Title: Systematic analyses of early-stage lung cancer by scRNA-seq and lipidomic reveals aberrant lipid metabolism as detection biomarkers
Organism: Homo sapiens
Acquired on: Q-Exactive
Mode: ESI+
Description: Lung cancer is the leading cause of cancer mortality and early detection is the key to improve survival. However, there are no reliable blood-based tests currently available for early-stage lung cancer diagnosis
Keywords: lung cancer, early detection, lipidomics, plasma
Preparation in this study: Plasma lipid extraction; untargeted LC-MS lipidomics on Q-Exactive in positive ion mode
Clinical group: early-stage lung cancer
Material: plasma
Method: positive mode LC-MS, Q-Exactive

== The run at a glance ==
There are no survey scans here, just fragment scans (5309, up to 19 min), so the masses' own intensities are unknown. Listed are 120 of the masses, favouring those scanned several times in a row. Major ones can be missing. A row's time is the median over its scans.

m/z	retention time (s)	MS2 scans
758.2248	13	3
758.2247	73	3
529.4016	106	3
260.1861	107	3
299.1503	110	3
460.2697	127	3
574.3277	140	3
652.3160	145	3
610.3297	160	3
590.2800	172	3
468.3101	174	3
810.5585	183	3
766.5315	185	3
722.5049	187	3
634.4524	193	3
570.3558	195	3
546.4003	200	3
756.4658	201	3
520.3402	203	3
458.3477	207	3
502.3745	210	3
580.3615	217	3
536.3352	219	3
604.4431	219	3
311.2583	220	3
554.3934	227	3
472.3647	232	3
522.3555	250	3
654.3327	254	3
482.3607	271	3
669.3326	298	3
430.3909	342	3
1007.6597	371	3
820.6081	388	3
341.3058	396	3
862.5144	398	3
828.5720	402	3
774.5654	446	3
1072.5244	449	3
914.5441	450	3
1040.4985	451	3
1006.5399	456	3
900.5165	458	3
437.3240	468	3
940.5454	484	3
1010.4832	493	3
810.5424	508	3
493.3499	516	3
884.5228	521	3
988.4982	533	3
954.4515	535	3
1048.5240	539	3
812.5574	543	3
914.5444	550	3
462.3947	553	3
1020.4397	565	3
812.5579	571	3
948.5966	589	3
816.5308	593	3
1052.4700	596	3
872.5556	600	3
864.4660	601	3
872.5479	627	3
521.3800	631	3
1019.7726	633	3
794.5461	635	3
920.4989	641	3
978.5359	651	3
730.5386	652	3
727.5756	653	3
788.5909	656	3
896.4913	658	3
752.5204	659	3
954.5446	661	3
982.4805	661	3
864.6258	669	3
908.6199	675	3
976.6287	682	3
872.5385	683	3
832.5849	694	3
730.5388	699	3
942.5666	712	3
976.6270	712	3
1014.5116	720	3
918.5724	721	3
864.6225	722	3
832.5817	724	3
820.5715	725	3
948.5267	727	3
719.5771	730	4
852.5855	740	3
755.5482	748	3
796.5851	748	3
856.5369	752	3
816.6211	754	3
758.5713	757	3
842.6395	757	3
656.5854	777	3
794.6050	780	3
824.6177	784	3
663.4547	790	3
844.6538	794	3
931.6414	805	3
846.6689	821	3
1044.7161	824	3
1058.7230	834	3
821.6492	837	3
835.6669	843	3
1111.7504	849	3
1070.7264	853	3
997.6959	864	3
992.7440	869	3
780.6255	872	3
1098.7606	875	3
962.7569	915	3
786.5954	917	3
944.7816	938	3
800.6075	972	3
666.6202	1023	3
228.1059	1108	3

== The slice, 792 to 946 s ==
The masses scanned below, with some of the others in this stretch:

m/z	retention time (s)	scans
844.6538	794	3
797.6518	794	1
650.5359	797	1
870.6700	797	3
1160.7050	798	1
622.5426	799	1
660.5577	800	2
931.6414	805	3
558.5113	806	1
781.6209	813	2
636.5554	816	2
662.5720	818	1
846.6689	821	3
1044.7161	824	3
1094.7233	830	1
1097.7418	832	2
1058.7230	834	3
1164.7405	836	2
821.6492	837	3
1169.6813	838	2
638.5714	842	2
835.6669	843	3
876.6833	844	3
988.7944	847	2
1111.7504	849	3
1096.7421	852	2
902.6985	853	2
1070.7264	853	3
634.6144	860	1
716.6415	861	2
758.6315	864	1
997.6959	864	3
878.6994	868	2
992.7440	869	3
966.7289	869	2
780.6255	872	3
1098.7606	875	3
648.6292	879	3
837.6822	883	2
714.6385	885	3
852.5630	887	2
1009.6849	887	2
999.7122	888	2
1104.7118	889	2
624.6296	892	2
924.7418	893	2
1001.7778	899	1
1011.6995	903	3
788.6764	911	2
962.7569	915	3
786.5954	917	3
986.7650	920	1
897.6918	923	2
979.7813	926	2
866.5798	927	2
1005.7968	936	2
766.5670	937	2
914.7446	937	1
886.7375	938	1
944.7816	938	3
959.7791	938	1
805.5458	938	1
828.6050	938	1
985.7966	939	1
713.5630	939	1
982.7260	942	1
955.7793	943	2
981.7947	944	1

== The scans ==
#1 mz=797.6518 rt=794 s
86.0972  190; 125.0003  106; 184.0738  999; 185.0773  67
The ion is C46H90N2O6P+. (p = 0.98). Likely class: Sphingolipids.
Annotated peaks:
- 86.0972 = C5H12N+

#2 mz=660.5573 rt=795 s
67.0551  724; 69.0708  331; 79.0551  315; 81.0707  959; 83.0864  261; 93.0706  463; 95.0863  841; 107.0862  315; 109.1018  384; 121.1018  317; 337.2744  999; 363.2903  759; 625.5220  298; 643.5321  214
The fragments point to diacylglycerol: DG 18:2_20:3, C41H70O5, [M+NH4]+. Chain lengths come from the fragments; sn-positions and double-bond positions are open.
Annotated peaks:
- 67.0551 = C5H7+
- 69.0708 = C5H9+
- 79.0551 = C6H7+
- 81.0707 = C6H9+
- 83.0864 = C6H11+
- 93.0706 = C7H9+
- 95.0863 = C7H11+
- 107.0862 = C8H11+
- 109.1018 = C8H13+
- 121.1018 = C9H13+
- 337.2744 = C21H37O3+
- 363.2903 = C23H39O3+
- 625.5220 = C41H69O4+ loss of H2O + NH3
- 643.5321 = C41H71O5+ loss of NH3

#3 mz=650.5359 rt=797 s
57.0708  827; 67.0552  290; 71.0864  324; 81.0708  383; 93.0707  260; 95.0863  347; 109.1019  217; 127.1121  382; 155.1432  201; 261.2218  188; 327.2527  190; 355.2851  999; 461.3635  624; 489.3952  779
The ion is C39H72NO6+. (p = 0.99).
Annotated peaks:
- 57.0708 = C4H9+
- 67.0552 = C5H7+
- 71.0864 = C5H11+
- 81.0708 = C6H9+
- 93.0707 = C7H9+
- 95.0863 = C7H11+
- 109.1019 = C8H13+
- 127.1121 = C8H15O+
- 155.1432 = C10H19O+
- 261.2218 = C18H29O+
- 327.2527 = C19H35O4+
- 355.2851 = C21H39O4+
- 461.3635 = C29H49O4+
- 489.3952 = C31H53O4+

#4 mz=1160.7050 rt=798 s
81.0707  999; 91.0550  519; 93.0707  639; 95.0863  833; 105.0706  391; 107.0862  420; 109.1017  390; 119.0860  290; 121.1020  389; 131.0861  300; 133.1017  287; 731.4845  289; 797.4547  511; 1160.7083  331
Low-mass fragments fit 131.0861 C10H11+, 121.1020 C9H13+, 109.1017 C8H13+, 107.0862 C8H11+, 105.0706 C8H9+, 95.0863 C7H11+, 93.0707 C7H9+, 91.0550 C7H7+, 81.0707 C6H9+. No formula scored well. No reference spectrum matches.

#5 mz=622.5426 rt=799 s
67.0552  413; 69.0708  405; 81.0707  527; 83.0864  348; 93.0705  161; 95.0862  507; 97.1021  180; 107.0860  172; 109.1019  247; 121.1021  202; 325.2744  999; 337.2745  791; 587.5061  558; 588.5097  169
Fragments are those of a diacylglycerol. Mass fits DG 17:1_18:2, C38H68O5, as [M+NH4]+. Chain lengths come from the fragments; sn-positions and double-bond positions are open.
Annotated peaks:
- 67.0552 = C5H7+
- 69.0708 = C5H9+
- 81.0707 = C6H9+
- 83.0864 = C6H11+
- 93.0705 = C7H9+
- 95.0862 = C7H11+
- 97.1021 = C7H13+
- 107.0860 = C8H11+
- 109.1019 = C8H13+
- 121.1021 = C9H13+
- 325.2744 = C20H37O3+
- 337.2745 = C21H37O3+
- 587.5061 = C38H67O4+ loss of H2O + NH3

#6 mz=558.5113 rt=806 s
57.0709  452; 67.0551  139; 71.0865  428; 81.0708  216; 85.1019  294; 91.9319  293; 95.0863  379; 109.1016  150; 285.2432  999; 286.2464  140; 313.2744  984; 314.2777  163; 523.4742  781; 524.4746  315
The ion is C33H68NO5+. (p = 1.00). Likely class: Glycerolipids.
Annotated peaks:
- 57.0709 = C4H9+
- 67.0551 = C5H7+
- 71.0865 = C5H11+
- 81.0708 = C6H9+
- 85.1019 = C6H13+
- 95.0863 = C7H11+
- 109.1016 = C8H13+
- 285.2432 = C17H33O3+
- 313.2744 = C19H37O3+
- 523.4742 = C33H63O4+ loss of H2O + NH3

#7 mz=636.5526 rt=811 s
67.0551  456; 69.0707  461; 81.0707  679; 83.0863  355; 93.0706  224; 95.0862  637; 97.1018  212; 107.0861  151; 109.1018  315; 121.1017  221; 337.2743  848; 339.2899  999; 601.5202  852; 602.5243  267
Likely formula C39H70O5 ([M+NH4]+, ion C39H74NO5+). (p = 0.97). Likely class: Glycerolipids.
Annotated peaks:
- 67.0551 = C5H7+
- 69.0707 = C5H9+
- 81.0707 = C6H9+
- 83.0863 = C6H11+
- 93.0706 = C7H9+
- 95.0862 = C7H11+
- 97.1018 = C7H13+
- 107.0861 = C8H11+
- 109.1018 = C8H13+
- 121.1017 = C9H13+
- 337.2743 = C21H37O3+
- 339.2899 = C21H39O3+
- 601.5202 = C39H69O4+ loss of H2O + NH3

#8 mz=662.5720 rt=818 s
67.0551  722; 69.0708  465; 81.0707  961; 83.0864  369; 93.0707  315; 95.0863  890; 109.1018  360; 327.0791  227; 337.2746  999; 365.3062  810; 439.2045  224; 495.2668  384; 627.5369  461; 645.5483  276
The fragments point to diacylglycerol: DG 18:2_20:2, C41H72O5, [M+NH4]+.
Annotated peaks:
- 67.0551 = C5H7+
- 69.0708 = C5H9+
- 81.0707 = C6H9+
- 83.0864 = C6H11+
- 93.0707 = C7H9+
- 95.0863 = C7H11+
- 109.1018 = C8H13+
- 337.2746 = C21H37O3+
- 365.3062 = C23H41O3+
- 627.5369 = C41H71O4+ loss of H2O + NH3
- 645.5483 = C41H73O5+ loss of NH3

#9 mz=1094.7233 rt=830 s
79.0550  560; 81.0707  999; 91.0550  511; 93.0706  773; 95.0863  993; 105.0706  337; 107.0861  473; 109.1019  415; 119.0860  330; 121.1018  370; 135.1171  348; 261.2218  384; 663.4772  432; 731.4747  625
Low-mass fragments fit 121.1018 C9H13+, 119.0860 C9H11+, 109.1019 C8H13+, 107.0861 C8H11+, 105.0706 C8H9+, 95.0863 C7H11+, 93.0706 C7H9+, 91.0550 C7H7+, 81.0707 C6H9+, 79.0550 C6H7+. No formula scored well. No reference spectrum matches.

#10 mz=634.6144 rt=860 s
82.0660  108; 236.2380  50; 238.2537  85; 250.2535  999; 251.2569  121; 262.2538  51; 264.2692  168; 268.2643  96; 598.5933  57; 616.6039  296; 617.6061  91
Likely formula C41H79NO3 ([M+H]+, ion C41H80NO3+). (p = 0.94). Likely class: Sphingolipids.
Annotated peaks:
- 82.0660 = C5H8N+
- 236.2380 = C16H30N+
- 238.2537 = C16H32N+
- 250.2535 = C17H32N+
- 262.2538 = C18H32N+
- 264.2692 = C18H34N+
- 268.2643 = C17H34NO+
- 598.5933 = C41H76NO+ loss of 2 H2O
- 616.6039 = C41H78NO2+ loss of H2O

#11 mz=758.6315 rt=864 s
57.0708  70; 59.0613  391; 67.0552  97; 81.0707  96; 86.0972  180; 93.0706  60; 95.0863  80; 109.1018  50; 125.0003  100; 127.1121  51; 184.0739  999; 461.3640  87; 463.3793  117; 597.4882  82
Low-mass fragments fit 109.1018 C8H13+, 95.0863 C7H11+, 93.0706 C7H9+, 86.0972 C5H12N+, 81.0707 C6H9+, 67.0552 C5H7+, 59.0613 C2H7N2+, 57.0708 C4H9+. No formula scored well. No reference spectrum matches.

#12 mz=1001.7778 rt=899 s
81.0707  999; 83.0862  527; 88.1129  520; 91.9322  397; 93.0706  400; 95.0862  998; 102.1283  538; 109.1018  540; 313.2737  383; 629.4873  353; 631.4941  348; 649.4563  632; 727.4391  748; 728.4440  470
Low-mass fragments fit 109.1018 C8H13+, 102.1283 C6H16N+, 95.0862 C7H11+, 93.0706 C7H9+, 88.1129 C5H14N+, 83.0862 C6H11+, 81.0707 C6H9+. No formula scored well. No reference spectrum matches.

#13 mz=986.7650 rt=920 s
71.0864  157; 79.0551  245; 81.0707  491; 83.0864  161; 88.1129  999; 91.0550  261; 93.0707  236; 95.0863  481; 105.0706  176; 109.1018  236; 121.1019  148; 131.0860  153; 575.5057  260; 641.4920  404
Low-mass fragments fit 121.1019 C9H13+, 109.1018 C8H13+, 105.0706 C8H9+, 95.0863 C7H11+, 93.0707 C7H9+, 91.0550 C7H7+, 88.1129 C5H14N+, 83.0864 C6H11+, 81.0707 C6H9+, 79.0551 C6H7+, 71.0864 C5H11+. No formula scored well. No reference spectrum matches.

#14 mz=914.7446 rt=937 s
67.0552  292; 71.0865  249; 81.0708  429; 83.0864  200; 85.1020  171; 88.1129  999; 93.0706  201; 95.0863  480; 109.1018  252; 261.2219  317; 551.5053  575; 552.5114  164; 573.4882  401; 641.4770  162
Low-mass fragments fit 109.1018 C8H13+, 95.0863 C7H11+, 93.0706 C7H9+, 88.1129 C5H14N+, 85.1020 C6H13+, 83.0864 C6H11+, 81.0708 C6H9+, 71.0865 C5H11+, 67.0552 C5H7+. No formula scored well. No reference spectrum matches.

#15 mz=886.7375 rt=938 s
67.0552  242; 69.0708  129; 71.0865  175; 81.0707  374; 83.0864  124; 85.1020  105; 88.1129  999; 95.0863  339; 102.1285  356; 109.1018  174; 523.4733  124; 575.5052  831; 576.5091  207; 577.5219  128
Low-mass fragments fit 109.1018 C8H13+, 102.1285 C6H16N+, 95.0863 C7H11+, 88.1129 C5H14N+, 85.1020 C6H13+, 83.0864 C6H11+, 81.0707 C6H9+, 71.0865 C5H11+, 69.0708 C5H9+, 67.0552 C5H7+. No formula scored well. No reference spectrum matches.

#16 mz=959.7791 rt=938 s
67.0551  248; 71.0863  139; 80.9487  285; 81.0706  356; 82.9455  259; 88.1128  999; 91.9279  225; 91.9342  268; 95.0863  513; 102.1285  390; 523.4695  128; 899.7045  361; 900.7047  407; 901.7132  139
Tentative composition C61H103N2O6+. Another ion of the same compound would help confirm this. (p = 0.82).
Annotated peaks:
- 67.0551 = C5H7+
- 71.0863 = C5H11+
- 81.0706 = C6H9+
- 88.1128 = C5H14N+
- 95.0863 = C7H11+
- 102.1285 = C6H16N+
- 901.7132 = C57H93N2O6+ loss of C4H10

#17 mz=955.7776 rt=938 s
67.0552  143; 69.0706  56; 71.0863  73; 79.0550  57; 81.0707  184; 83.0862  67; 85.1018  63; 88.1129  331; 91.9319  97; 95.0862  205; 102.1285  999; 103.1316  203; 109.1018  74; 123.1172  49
The ion is C61H104NaO6+. Another ion of the same compound would help confirm this. Much of the strong signal is not assigned to this ion.

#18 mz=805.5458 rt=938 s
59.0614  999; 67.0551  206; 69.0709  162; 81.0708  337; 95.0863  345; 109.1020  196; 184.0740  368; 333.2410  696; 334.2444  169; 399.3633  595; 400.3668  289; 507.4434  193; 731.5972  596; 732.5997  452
Low-mass fragments fit 109.1020 C8H13+, 95.0863 C7H11+, 81.0708 C6H9+, 69.0709 C5H9+, 67.0551 C5H7+, 59.0614 C2H7N2+. No formula scored well. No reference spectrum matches.

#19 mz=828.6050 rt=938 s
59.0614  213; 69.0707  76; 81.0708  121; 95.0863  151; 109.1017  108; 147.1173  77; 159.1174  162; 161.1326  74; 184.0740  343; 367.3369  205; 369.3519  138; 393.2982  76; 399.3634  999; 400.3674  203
Low-mass fragments fit 109.1017 C8H13+, 95.0863 C7H11+, 81.0708 C6H9+, 69.0707 C5H9+, 59.0614 C2H7N2+. No formula scored well. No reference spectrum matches.

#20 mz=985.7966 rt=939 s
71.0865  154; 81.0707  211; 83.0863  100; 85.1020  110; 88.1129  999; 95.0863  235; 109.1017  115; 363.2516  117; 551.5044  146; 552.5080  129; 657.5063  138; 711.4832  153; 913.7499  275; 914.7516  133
Tentative composition C63H105N2O6+. Another ion of the same compound would help confirm this. (p = 0.83).
Annotated peaks:
- 71.0865 = C5H11+
- 81.0707 = C6H9+
- 83.0863 = C6H11+
- 85.1020 = C6H13+
- 88.1129 = C5H14N+
- 95.0863 = C7H11+
- 109.1017 = C8H13+
- 363.2516 = C17H35N2O6+
- 551.5044 = C35H67O4+
- 657.5063 = C43H65N2O3+
- 913.7499 = C59H97N2O5+ loss of C4H8O

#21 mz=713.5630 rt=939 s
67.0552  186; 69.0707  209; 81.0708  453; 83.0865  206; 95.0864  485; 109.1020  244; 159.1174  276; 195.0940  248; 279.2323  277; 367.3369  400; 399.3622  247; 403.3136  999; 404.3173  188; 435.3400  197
Low-mass fragments fit 109.1020 C8H13+, 95.0864 C7H11+, 83.0865 C6H11+, 81.0708 C6H9+, 69.0707 C5H9+, 67.0552 C5H7+. No formula scored well. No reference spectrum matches.

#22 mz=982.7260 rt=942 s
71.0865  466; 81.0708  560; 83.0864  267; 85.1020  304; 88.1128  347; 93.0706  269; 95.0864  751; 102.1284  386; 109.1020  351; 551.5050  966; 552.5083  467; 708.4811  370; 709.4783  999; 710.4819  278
Tentative composition C61H101KNO6+. Another ion of the same compound would help confirm this. (p = 0.77).
Annotated peaks:
- 71.0865 = C5H11+
- 81.0708 = C6H9+
- 83.0864 = C6H11+
- 85.1020 = C6H13+
- 88.1128 = C5H14N+
- 93.0706 = C7H9+
- 95.0864 = C7H11+
- 102.1284 = C6H16N+
- 109.1020 = C8H13+
- 551.5050 = C35H67O4+
- 708.4811 = C45H67KNO3+

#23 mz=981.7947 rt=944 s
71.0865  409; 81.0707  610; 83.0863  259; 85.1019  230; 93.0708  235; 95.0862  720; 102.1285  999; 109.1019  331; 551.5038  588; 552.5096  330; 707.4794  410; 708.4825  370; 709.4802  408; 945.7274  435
Low-mass fragments fit 109.1019 C8H13+, 102.1285 C6H16N+, 95.0862 C7H11+, 93.0708 C7H9+, 85.1019 C6H13+, 83.0863 C6H11+, 81.0707 C6H9+, 71.0865 C5H11+. No formula scored well. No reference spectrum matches.

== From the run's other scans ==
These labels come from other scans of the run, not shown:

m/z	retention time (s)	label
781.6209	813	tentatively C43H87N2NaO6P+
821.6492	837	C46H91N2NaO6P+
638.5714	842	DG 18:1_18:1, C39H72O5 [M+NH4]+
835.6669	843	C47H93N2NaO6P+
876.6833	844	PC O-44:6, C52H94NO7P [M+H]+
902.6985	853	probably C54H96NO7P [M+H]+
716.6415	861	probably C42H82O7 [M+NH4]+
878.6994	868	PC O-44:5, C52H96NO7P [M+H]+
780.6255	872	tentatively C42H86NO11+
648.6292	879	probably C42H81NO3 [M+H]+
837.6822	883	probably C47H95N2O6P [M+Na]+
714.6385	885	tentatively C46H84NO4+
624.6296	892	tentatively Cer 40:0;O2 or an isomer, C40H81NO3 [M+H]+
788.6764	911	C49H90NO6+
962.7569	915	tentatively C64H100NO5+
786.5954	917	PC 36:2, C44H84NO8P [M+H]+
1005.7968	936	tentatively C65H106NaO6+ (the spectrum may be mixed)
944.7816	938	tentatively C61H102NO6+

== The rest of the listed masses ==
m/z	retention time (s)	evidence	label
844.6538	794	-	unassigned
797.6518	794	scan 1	C46H90N2O6P+
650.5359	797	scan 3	C39H72NO6+
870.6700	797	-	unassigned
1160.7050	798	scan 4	unassigned
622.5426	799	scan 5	DG 17:1_18:2, C38H68O5 [M+NH4]+
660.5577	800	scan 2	DG 18:2_20:3, C41H70O5 [M+NH4]+
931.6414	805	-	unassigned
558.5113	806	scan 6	C33H68NO5+
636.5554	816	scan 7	probably C39H70O5 [M+NH4]+
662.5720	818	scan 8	DG 18:2_20:2, C41H72O5 [M+NH4]+
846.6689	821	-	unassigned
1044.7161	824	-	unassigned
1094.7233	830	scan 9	unassigned
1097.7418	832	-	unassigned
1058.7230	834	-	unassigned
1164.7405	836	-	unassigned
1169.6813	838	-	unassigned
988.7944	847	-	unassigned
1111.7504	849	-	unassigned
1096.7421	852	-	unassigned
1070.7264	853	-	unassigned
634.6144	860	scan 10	probably C41H79NO3 [M+H]+
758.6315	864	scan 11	unassigned
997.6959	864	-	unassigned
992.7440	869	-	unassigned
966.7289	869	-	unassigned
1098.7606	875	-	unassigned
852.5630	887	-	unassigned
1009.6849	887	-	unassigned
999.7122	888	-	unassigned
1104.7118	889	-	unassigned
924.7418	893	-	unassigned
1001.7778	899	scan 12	unassigned
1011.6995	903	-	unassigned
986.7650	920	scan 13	unassigned
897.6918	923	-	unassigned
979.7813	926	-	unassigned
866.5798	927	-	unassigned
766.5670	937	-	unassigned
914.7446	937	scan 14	unassigned
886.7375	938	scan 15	unassigned
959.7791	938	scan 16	tentatively C61H103N2O6+
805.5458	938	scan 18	unassigned
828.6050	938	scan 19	unassigned
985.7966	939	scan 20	tentatively C63H105N2O6+
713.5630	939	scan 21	unassigned
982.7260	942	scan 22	tentatively C61H101KNO6+
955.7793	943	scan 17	probably C61H104NaO6+ (the spectrum may be mixed)
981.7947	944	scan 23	unassigned